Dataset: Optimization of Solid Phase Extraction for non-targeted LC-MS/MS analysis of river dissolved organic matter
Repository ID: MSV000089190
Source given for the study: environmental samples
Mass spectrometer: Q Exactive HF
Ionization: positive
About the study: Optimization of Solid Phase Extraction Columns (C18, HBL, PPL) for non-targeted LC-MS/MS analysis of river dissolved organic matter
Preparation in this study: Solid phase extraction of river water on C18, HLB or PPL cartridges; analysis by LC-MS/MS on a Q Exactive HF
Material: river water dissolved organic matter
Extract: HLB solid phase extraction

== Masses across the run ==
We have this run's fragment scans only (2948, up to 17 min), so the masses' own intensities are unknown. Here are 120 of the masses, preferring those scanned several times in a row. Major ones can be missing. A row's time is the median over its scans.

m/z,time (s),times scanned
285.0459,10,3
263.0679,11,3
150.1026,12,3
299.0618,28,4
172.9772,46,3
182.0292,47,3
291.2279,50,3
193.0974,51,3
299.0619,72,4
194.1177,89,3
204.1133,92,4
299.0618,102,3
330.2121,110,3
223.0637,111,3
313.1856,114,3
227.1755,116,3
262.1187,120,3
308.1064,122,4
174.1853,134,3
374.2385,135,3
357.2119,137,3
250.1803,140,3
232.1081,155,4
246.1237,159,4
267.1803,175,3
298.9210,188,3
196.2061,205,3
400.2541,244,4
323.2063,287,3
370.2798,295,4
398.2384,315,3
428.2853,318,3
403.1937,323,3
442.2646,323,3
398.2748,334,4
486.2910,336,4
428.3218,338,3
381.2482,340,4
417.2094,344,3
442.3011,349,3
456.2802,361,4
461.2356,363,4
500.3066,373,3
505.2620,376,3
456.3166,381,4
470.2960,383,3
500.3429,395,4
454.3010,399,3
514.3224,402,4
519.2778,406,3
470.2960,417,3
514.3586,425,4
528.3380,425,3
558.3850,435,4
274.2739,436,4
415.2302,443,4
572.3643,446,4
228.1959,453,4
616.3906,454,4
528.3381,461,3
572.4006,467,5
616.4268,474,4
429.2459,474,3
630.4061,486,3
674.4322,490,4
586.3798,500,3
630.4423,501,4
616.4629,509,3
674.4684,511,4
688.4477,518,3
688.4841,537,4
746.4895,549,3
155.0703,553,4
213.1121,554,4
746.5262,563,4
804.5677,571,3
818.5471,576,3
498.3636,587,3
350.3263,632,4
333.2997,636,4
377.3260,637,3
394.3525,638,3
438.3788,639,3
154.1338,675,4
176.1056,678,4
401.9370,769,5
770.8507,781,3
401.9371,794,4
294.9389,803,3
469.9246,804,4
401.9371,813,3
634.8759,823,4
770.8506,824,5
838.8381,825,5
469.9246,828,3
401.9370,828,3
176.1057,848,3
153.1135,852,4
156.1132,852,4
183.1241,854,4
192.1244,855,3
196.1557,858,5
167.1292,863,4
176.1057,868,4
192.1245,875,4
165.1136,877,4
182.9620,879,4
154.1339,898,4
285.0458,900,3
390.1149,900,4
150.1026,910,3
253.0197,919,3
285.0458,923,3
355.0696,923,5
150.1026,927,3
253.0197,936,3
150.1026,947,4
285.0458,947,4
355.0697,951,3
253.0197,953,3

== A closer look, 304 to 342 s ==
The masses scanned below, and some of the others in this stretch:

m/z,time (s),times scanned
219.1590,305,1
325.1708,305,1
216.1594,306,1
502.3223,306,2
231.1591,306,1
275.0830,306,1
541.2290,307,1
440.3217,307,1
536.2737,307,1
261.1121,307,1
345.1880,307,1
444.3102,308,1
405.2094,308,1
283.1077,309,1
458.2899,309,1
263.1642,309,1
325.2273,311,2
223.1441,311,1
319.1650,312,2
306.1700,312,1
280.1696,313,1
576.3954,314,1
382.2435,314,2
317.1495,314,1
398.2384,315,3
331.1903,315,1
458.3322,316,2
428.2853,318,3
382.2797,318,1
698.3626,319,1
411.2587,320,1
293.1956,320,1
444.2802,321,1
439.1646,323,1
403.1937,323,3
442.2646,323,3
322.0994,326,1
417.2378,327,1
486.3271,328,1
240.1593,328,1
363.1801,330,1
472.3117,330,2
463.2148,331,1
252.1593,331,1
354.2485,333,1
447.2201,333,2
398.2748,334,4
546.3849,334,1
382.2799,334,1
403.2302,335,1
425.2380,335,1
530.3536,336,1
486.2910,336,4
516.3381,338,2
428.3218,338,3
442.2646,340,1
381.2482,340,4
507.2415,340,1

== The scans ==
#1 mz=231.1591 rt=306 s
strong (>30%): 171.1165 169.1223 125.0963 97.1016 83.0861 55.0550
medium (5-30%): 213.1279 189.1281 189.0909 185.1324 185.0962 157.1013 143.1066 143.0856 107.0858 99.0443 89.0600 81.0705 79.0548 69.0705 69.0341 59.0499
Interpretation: Ion formula C12H23O4+; adduct and structure open.
Peak assignments: 169.1223 C10H17O2+ (C2H6O2 lost); 143.1066 C8H15O2+ (C4H8O2 lost); 143.0856 C11H11+; 125.0963 C8H13O+; 107.0858 C8H11+; 99.0443 C5H7O2+; 97.1016 C7H13+; 89.0600 C4H9O2+; 83.0861 C6H11+; 81.0705 C6H9+; 79.0548 C6H7+; 69.0705 C5H9+; 69.0341 C4H5O+; 59.0499 C3H7O+; 55.0550 C4H7+

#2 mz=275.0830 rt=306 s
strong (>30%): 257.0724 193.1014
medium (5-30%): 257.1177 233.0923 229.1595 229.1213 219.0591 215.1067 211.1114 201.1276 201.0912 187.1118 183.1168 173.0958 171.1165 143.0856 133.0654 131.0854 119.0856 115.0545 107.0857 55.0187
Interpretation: Reads as calcium adduct ion (CaC13H17NO3+).

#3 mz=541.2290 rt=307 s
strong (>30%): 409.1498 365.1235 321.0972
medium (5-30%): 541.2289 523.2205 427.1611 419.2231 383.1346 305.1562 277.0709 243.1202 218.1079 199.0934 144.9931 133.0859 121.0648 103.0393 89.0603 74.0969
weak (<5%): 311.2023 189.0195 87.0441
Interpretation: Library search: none. No formula scored well. By mass alone: 133.0859 C6H13O3+, 121.0648 C8H9O+, 103.0393 C4H7O3+, 89.0603 C4H9O2+, 74.0969 C4H12N+. Possible markers: 89.0603 (polyethylene glycol unit).

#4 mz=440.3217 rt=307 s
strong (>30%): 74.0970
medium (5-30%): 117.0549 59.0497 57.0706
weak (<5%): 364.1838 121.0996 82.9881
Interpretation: Tentative composition C21H46NO8+. This ion alone may not settle the call.
Peak assignments: 117.0549 C5H9O3+; 74.0970 C4H12N+; 59.0497 C3H7O+; 57.0706 C4H9+

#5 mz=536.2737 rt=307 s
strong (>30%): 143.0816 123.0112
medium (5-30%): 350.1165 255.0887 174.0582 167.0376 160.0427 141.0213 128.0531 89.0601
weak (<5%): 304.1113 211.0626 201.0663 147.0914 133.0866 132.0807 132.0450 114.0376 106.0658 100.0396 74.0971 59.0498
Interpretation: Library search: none. No formula scored well. By mass alone: 143.0816 C6H11N2O2+, 89.0601 C4H9O2+. Possible markers: 89.0601 (polyethylene glycol unit).

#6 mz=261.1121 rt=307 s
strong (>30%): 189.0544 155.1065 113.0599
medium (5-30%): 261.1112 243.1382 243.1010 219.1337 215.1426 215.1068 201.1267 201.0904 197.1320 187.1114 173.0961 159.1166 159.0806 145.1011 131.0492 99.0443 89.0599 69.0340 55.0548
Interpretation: Ion formula C15H17O4+; adduct and structure open. Class: Coumarins and derivatives.
Peak assignments: 261.1112 C15H17O4+ (precursor); 243.1010 C15H15O3+ (H2O lost); 215.1068 C14H15O2+ (CH2O2 lost); 201.0904 C13H13O2+ (C2H4O2 lost); 189.0544 C11H9O3+ (C4H8O lost); 187.1114 C13H15O+ (C2H2O3 lost); 173.0961 C12H13O+ (C3H4O3 lost); 159.1166 C12H15+; 159.0806 C11H11O+; 145.1011 C11H13+; 131.0492 C9H7O+; 113.0599 C6H9O2+; 99.0443 C5H7O2+; 69.0340 C4H5O+; 55.0548 C4H7+

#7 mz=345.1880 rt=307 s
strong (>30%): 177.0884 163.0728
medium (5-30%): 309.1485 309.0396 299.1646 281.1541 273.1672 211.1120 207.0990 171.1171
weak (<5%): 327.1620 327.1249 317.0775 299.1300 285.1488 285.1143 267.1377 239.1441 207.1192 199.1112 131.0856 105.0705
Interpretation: Tentative composition C15H30NaO7+. This ion alone may not settle the call.
Peak assignments: 273.1672 C12H26NaO5+ (C3H4O2 lost); 171.1171 C13H15+; 131.0856 C10H11+; 105.0705 C8H9+

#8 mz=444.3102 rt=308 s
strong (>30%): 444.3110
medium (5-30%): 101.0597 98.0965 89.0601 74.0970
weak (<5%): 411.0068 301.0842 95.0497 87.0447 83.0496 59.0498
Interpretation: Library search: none. Candidate ion formulas, none certain: C27H42NO4+ 0.80. If right, neutral C27H41NO4, [M+H]+. Assuming C27H42NO4+: assigned product ions: 101.0597 C5H9O2+, 98.0965 C6H12N+, 95.0497 C6H7O+, 87.0447 C4H7O2+, 83.0496 C5H7O+, 74.0970 C4H12N+, 59.0498 C3H7O+.

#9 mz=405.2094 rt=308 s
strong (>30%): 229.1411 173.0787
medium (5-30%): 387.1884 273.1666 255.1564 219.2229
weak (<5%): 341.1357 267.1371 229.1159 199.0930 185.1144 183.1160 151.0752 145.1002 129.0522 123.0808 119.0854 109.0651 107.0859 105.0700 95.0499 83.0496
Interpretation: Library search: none. Candidate ion formulas, none certain: C17H34NaO9+ 0.24.

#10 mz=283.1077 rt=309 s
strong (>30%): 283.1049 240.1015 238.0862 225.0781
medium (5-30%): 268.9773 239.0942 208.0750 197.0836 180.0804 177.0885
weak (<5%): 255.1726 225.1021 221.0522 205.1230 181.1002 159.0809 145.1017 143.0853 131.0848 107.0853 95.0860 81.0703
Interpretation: Likely formula C16H14N2O3 ([M+H]+, ion C16H15N2O3+). Class: Benzazepines.
Peak assignments: 283.1049 C16H15N2O3+ (precursor); 240.1015 C15H14NO2+ (HNCO lost); 238.0862 C15H12NO2+ (CH3NO lost); 225.0781 C14H11NO2+•; 180.0804 C13H10N+; 159.0809 C11H11O+
Possible structures for C16H14N2O3 [M+H]+ (probability): 3-hydroxy-2-methoxybenzo[b][1]benzazepine-11-carboxamide, COc1cc2c(cc1O)C=Cc1ccccc1N2C(N)=O 27%; 3-hydroxy-4-methoxybenzo[b][1]benzazepine-11-carboxamide, COc1c(O)ccc2c1C=Cc1ccccc1N2C(N)=O 3%; something else 70%

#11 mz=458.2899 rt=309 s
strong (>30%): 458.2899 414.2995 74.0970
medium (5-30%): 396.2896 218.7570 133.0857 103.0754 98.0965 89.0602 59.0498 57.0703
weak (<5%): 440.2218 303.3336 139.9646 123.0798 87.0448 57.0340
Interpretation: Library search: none. No formula scored well. By mass alone: 133.0857 C6H13O3+, 103.0754 C5H11O2+, 98.0965 C6H12N+, 89.0602 C4H9O2+, 74.0970 C4H12N+, 57.0703 C4H9+. Possible markers: 89.0602 (polyethylene glycol unit).

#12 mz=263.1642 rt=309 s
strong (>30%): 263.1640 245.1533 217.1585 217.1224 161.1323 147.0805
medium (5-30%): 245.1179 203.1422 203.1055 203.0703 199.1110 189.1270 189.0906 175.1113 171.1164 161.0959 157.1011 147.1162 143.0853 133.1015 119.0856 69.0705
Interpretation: Ion formula C16H23O3+; adduct and structure open.
Peak assignments: 263.1640 C16H23O3+ (precursor); 245.1533 C16H21O2+ (H2O lost); 217.1585 C15H21O+ (CH2O2 lost); 217.1224 C14H17O2+ (C2H6O lost); 189.1270 C13H17O+ (C3H6O2 lost); 189.0906 C12H13O2+ (C4H10O lost); 175.1113 C12H15O+ (C4H8O2 lost); 171.1164 C13H15+ (C3H8O3 lost); 161.1323 C12H17+; 161.0959 C11H13O+; 157.1011 C12H13+; 147.1162 C11H15+; 147.0805 C10H11O+; 143.0853 C11H11+; 133.1015 C10H13+; 119.0856 C9H11+; 69.0705 C5H9+

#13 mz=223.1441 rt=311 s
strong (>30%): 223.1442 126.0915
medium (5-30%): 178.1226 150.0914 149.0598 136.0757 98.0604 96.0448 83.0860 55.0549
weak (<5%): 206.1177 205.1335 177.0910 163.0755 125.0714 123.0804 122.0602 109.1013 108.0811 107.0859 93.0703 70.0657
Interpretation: Ion formula C12H19N2O2+; adduct and structure open.
Peak assignments: 223.1442 C12H19N2O2+ (precursor); 206.1177 C12H16NO2+ (NH3 lost); 205.1335 C12H17N2O+ (H2O lost); 178.1226 C11H16NO+ (CH3NO lost); 177.0910 C11H13O2+ (CH6N2 lost); 163.0755 C10H11O2+ (C2H8N2 lost); 150.0914 C9H12NO+ (C3H7NO lost); 149.0598 C9H9O2+ (C3H10N2 lost); 136.0757 C8H10NO+ (C4H9NO lost); 126.0915 C7H12NO+ (C5H7NO lost); 125.0714 C6H9N2O+ (C6H10O lost); 123.0804 C8H11O+; 122.0602 C7H8NO+; 109.1013 C8H13+; 108.0811 C7H10N+; 107.0859 C8H11+; 98.0604 C5H8NO+; 96.0448 C5H6NO+; 93.0703 C7H9+; 83.0860 C6H11+; 70.0657 C4H8N+; 55.0549 C4H7+

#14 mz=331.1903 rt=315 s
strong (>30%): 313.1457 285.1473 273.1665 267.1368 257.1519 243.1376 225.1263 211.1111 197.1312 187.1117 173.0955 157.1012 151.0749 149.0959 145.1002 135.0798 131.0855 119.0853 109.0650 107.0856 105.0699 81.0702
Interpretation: Ion formula C20H27O4+; adduct and structure open.
Peak assignments: 243.1376 C16H19O2+ (C4H8O2 lost); 211.1111 C15H15O+; 187.1117 C13H15O+; 173.0955 C12H13O+; 157.1012 C12H13+; 151.0749 C9H11O2+; 149.0959 C10H13O+; 135.0798 C9H11O+; 131.0855 C10H11+; 119.0853 C9H11+; 109.0650 C7H9O+; 107.0856 C8H11+; 105.0699 C8H9+; 81.0702 C6H9+

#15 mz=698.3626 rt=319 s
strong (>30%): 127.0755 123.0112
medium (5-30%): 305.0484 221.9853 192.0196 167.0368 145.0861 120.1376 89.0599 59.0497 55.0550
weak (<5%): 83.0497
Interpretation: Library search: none. No formula scored well. By mass alone: 145.0861 C7H13O3+, 127.0755 C7H11O2+, 89.0599 C4H9O2+, 59.0497 C3H7O+.

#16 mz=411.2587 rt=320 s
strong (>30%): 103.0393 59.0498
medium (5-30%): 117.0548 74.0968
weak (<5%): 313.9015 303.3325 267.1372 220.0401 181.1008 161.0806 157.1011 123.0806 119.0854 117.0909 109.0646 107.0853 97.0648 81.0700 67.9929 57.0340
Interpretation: Ion formula C19H39O9+; adduct and structure open. This ion alone may not settle the call.
Peak assignments: 117.0548 C5H9O3+; 103.0393 C4H7O3+; 59.0498 C3H7O+

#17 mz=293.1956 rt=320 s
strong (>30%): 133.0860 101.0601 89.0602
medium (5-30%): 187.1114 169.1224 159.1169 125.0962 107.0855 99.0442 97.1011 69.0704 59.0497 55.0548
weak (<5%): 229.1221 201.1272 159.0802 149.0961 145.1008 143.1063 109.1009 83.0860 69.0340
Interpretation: Likely formula C14H28O6 ([M+H]+, ion C14H29O6+).
Peak assignments: 159.1169 C12H15+; 133.0860 C6H13O3+; 125.0962 C8H13O+; 109.1009 C8H13+; 107.0855 C8H11+; 101.0601 C5H9O2+; 99.0442 C5H7O2+; 97.1011 C7H13+; 89.0602 C4H9O2+; 83.0860 C6H11+; 69.0704 C5H9+; 59.0497 C3H7O+; 55.0548 C4H7+

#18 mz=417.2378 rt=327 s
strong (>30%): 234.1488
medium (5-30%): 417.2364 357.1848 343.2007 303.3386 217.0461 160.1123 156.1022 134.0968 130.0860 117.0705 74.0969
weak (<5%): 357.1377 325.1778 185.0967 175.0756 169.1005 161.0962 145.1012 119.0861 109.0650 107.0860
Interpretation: [M+H]+ of C23H32N2O5. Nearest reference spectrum ramipril, C(CCc1ccccc1)(NC(C)C(=O)N1C(C(=O)O)CC2CCCC21)C(=O)OCC; the fit is partial, so an isomer is as likely. (Carboxylic acids and derivatives).
Peak assignments: 417.2364 C23H33N2O5+ (precursor); 234.1488 C14H20NO2+; 160.1123 C11H14N+; 156.1022 C8H14NO2+; 134.0968 C9H12N+; 130.0860 C6H12NO2+; 117.0705 C9H9+

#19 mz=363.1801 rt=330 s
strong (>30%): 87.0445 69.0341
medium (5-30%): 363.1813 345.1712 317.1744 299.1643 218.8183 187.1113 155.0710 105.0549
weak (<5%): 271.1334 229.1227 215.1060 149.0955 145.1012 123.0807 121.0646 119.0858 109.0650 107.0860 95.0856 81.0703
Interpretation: Likely formula C20H26O6 ([M+H]+, ion C20H27O6+).
Peak assignments: 363.1813 C20H27O6+ (precursor); 345.1712 C20H25O5+ (H2O lost); 317.1744 C19H25O4+ (CH2O2 lost); 299.1643 C19H23O3+ (CH2O2 + H2O lost); 229.1227 C15H17O2+; 187.1113 C13H15O+; 155.0710 C8H11O3+; 149.0955 C10H13O+; 145.1012 C11H13+; 123.0807 C8H11O+; 107.0860 C8H11+; 105.0549 C4H9O3+; 95.0856 C7H11+; 87.0445 C4H7O2+; 81.0703 C6H9+; 69.0341 C4H5O+

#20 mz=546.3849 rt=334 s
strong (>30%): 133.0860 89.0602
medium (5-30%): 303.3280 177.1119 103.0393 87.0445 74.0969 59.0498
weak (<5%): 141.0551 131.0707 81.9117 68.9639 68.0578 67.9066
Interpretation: Likely formula C25H52O11 ([M+NH4]+, ion C25H56NO11+). Class: Organooxygen compounds.
Peak assignments: 177.1119 C8H17O4+; 133.0860 C6H13O3+; 103.0393 C4H7O3+; 89.0602 C4H9O2+; 87.0445 C4H7O2+; 59.0498 C3H7O+
Possible structures for C25H52O11 [M+NH4]+ (probability): CC(CO)OCC(C)OCC(C)OCC(C)OCC(C)OCCOCCOCCOCCOCCO (in silico) 11%; CC(O)COC(C)COC(C)COC(C)COC(C)COCCOCCOCCOCCOCCO (in silico) 5%; something else 84%

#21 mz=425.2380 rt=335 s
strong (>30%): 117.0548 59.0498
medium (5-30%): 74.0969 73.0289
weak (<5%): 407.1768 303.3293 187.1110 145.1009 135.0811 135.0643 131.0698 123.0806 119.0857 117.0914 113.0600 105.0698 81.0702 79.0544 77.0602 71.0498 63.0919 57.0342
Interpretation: Ion formula C19H37O10+; adduct and structure open. This ion alone may not settle the call.
Peak assignments: 117.0548 C5H9O3+; 73.0289 C3H5O2+; 59.0498 C3H7O+

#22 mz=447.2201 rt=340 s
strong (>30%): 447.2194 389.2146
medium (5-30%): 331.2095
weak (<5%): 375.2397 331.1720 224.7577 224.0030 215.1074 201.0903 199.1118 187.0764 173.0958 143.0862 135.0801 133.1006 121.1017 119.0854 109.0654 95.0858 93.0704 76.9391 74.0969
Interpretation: Likely formula C19H36O10 ([M+Na]+, ion C19H36NaO10+). This ion alone may not settle the call.
Peak assignments: 447.2194 C19H36NaO10+ (precursor); 389.2146 C17H34NaO8+ (C2H2O2 lost); 331.2095 C15H32NaO6+; 173.0958 C12H13O+; 135.0801 C9H11O+; 119.0854 C9H11+; 109.0654 C7H9O+

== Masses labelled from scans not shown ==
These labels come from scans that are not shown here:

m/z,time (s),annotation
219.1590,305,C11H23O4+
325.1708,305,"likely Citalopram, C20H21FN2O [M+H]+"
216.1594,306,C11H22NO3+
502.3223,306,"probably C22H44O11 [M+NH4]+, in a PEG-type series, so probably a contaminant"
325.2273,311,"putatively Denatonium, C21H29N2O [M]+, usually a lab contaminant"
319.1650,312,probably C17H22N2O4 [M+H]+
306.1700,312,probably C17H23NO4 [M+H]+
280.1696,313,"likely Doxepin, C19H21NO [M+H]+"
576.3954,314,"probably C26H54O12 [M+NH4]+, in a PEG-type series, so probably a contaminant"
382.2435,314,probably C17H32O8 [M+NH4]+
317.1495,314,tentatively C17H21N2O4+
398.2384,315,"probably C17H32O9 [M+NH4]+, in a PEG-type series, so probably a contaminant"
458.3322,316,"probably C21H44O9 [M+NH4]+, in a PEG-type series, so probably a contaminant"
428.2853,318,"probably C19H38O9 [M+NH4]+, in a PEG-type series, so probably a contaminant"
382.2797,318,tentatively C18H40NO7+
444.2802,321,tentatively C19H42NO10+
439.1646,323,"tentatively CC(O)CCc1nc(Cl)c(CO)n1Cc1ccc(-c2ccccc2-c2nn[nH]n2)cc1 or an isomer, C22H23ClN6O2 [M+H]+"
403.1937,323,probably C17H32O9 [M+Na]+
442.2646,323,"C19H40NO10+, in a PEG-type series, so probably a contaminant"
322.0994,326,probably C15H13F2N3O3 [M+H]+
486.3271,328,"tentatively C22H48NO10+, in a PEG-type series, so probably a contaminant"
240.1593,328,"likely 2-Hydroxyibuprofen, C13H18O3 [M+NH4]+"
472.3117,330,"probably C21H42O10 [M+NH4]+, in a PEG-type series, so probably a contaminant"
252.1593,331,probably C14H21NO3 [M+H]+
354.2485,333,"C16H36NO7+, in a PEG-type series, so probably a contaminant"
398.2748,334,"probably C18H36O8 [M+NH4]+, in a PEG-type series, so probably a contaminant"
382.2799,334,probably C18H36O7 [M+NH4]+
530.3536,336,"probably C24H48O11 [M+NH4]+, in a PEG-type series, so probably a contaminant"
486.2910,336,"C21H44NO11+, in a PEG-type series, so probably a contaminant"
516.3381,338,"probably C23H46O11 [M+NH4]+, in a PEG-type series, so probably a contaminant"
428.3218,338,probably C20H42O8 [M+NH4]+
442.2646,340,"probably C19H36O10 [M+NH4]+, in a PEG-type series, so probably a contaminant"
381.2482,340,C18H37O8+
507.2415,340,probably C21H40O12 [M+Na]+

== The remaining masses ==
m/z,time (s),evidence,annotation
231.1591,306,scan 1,C12H23O4+
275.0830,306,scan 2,probably a calcium adduct ion
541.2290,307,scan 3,unlabelled
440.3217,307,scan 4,tentatively C21H46NO8+
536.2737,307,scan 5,unlabelled
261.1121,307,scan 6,C15H17O4+
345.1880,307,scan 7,tentatively C15H30NaO7+
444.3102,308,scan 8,unlabelled
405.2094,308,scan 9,unlabelled
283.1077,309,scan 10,probably C16H14N2O3 [M+H]+
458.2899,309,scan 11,unlabelled
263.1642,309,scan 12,C16H23O3+
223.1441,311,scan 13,C12H19N2O2+
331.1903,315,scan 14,C20H27O4+
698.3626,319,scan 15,unlabelled
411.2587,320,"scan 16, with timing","probably [M+H]+ of the molecule that gives 428.2853 (C19H38O9), in a PEG-type series, so probably a contaminant"
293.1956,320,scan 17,probably C14H28O6 [M+H]+
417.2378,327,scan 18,"tentatively ramipril or an isomer, C23H32N2O5 [M+H]+"
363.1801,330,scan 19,probably C20H26O6 [M+H]+
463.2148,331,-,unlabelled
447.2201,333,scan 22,probably C19H36O10 [M+Na]+
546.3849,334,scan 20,"probably C25H52O11 [M+NH4]+, in a PEG-type series, so probably a contaminant"
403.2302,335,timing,"probably [M+Na]+ of the molecule that gives 398.2748 (C18H36O8), in a PEG-type series, so probably a contaminant"
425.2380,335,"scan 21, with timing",probably [M+H]+ of the molecule that gives 447.2201 (C19H36O10)

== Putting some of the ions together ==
- At 318 s, 2 masses probably come from one molecule, C19H38O9, in a PEG-type series, so probably a contaminant: 428.2853 [M+NH4]+ and 411.2587 [M+H]+.
- At 333 s, 2 masses probably come from one molecule, C19H36O10: 447.2201 [M+Na]+ and 425.2380 [M+H]+.
- At 334 s, 2 masses probably come from one molecule, C18H36O8, in a PEG-type series, so probably a contaminant: 398.2748 [M+NH4]+ and 403.2302 [M+Na]+.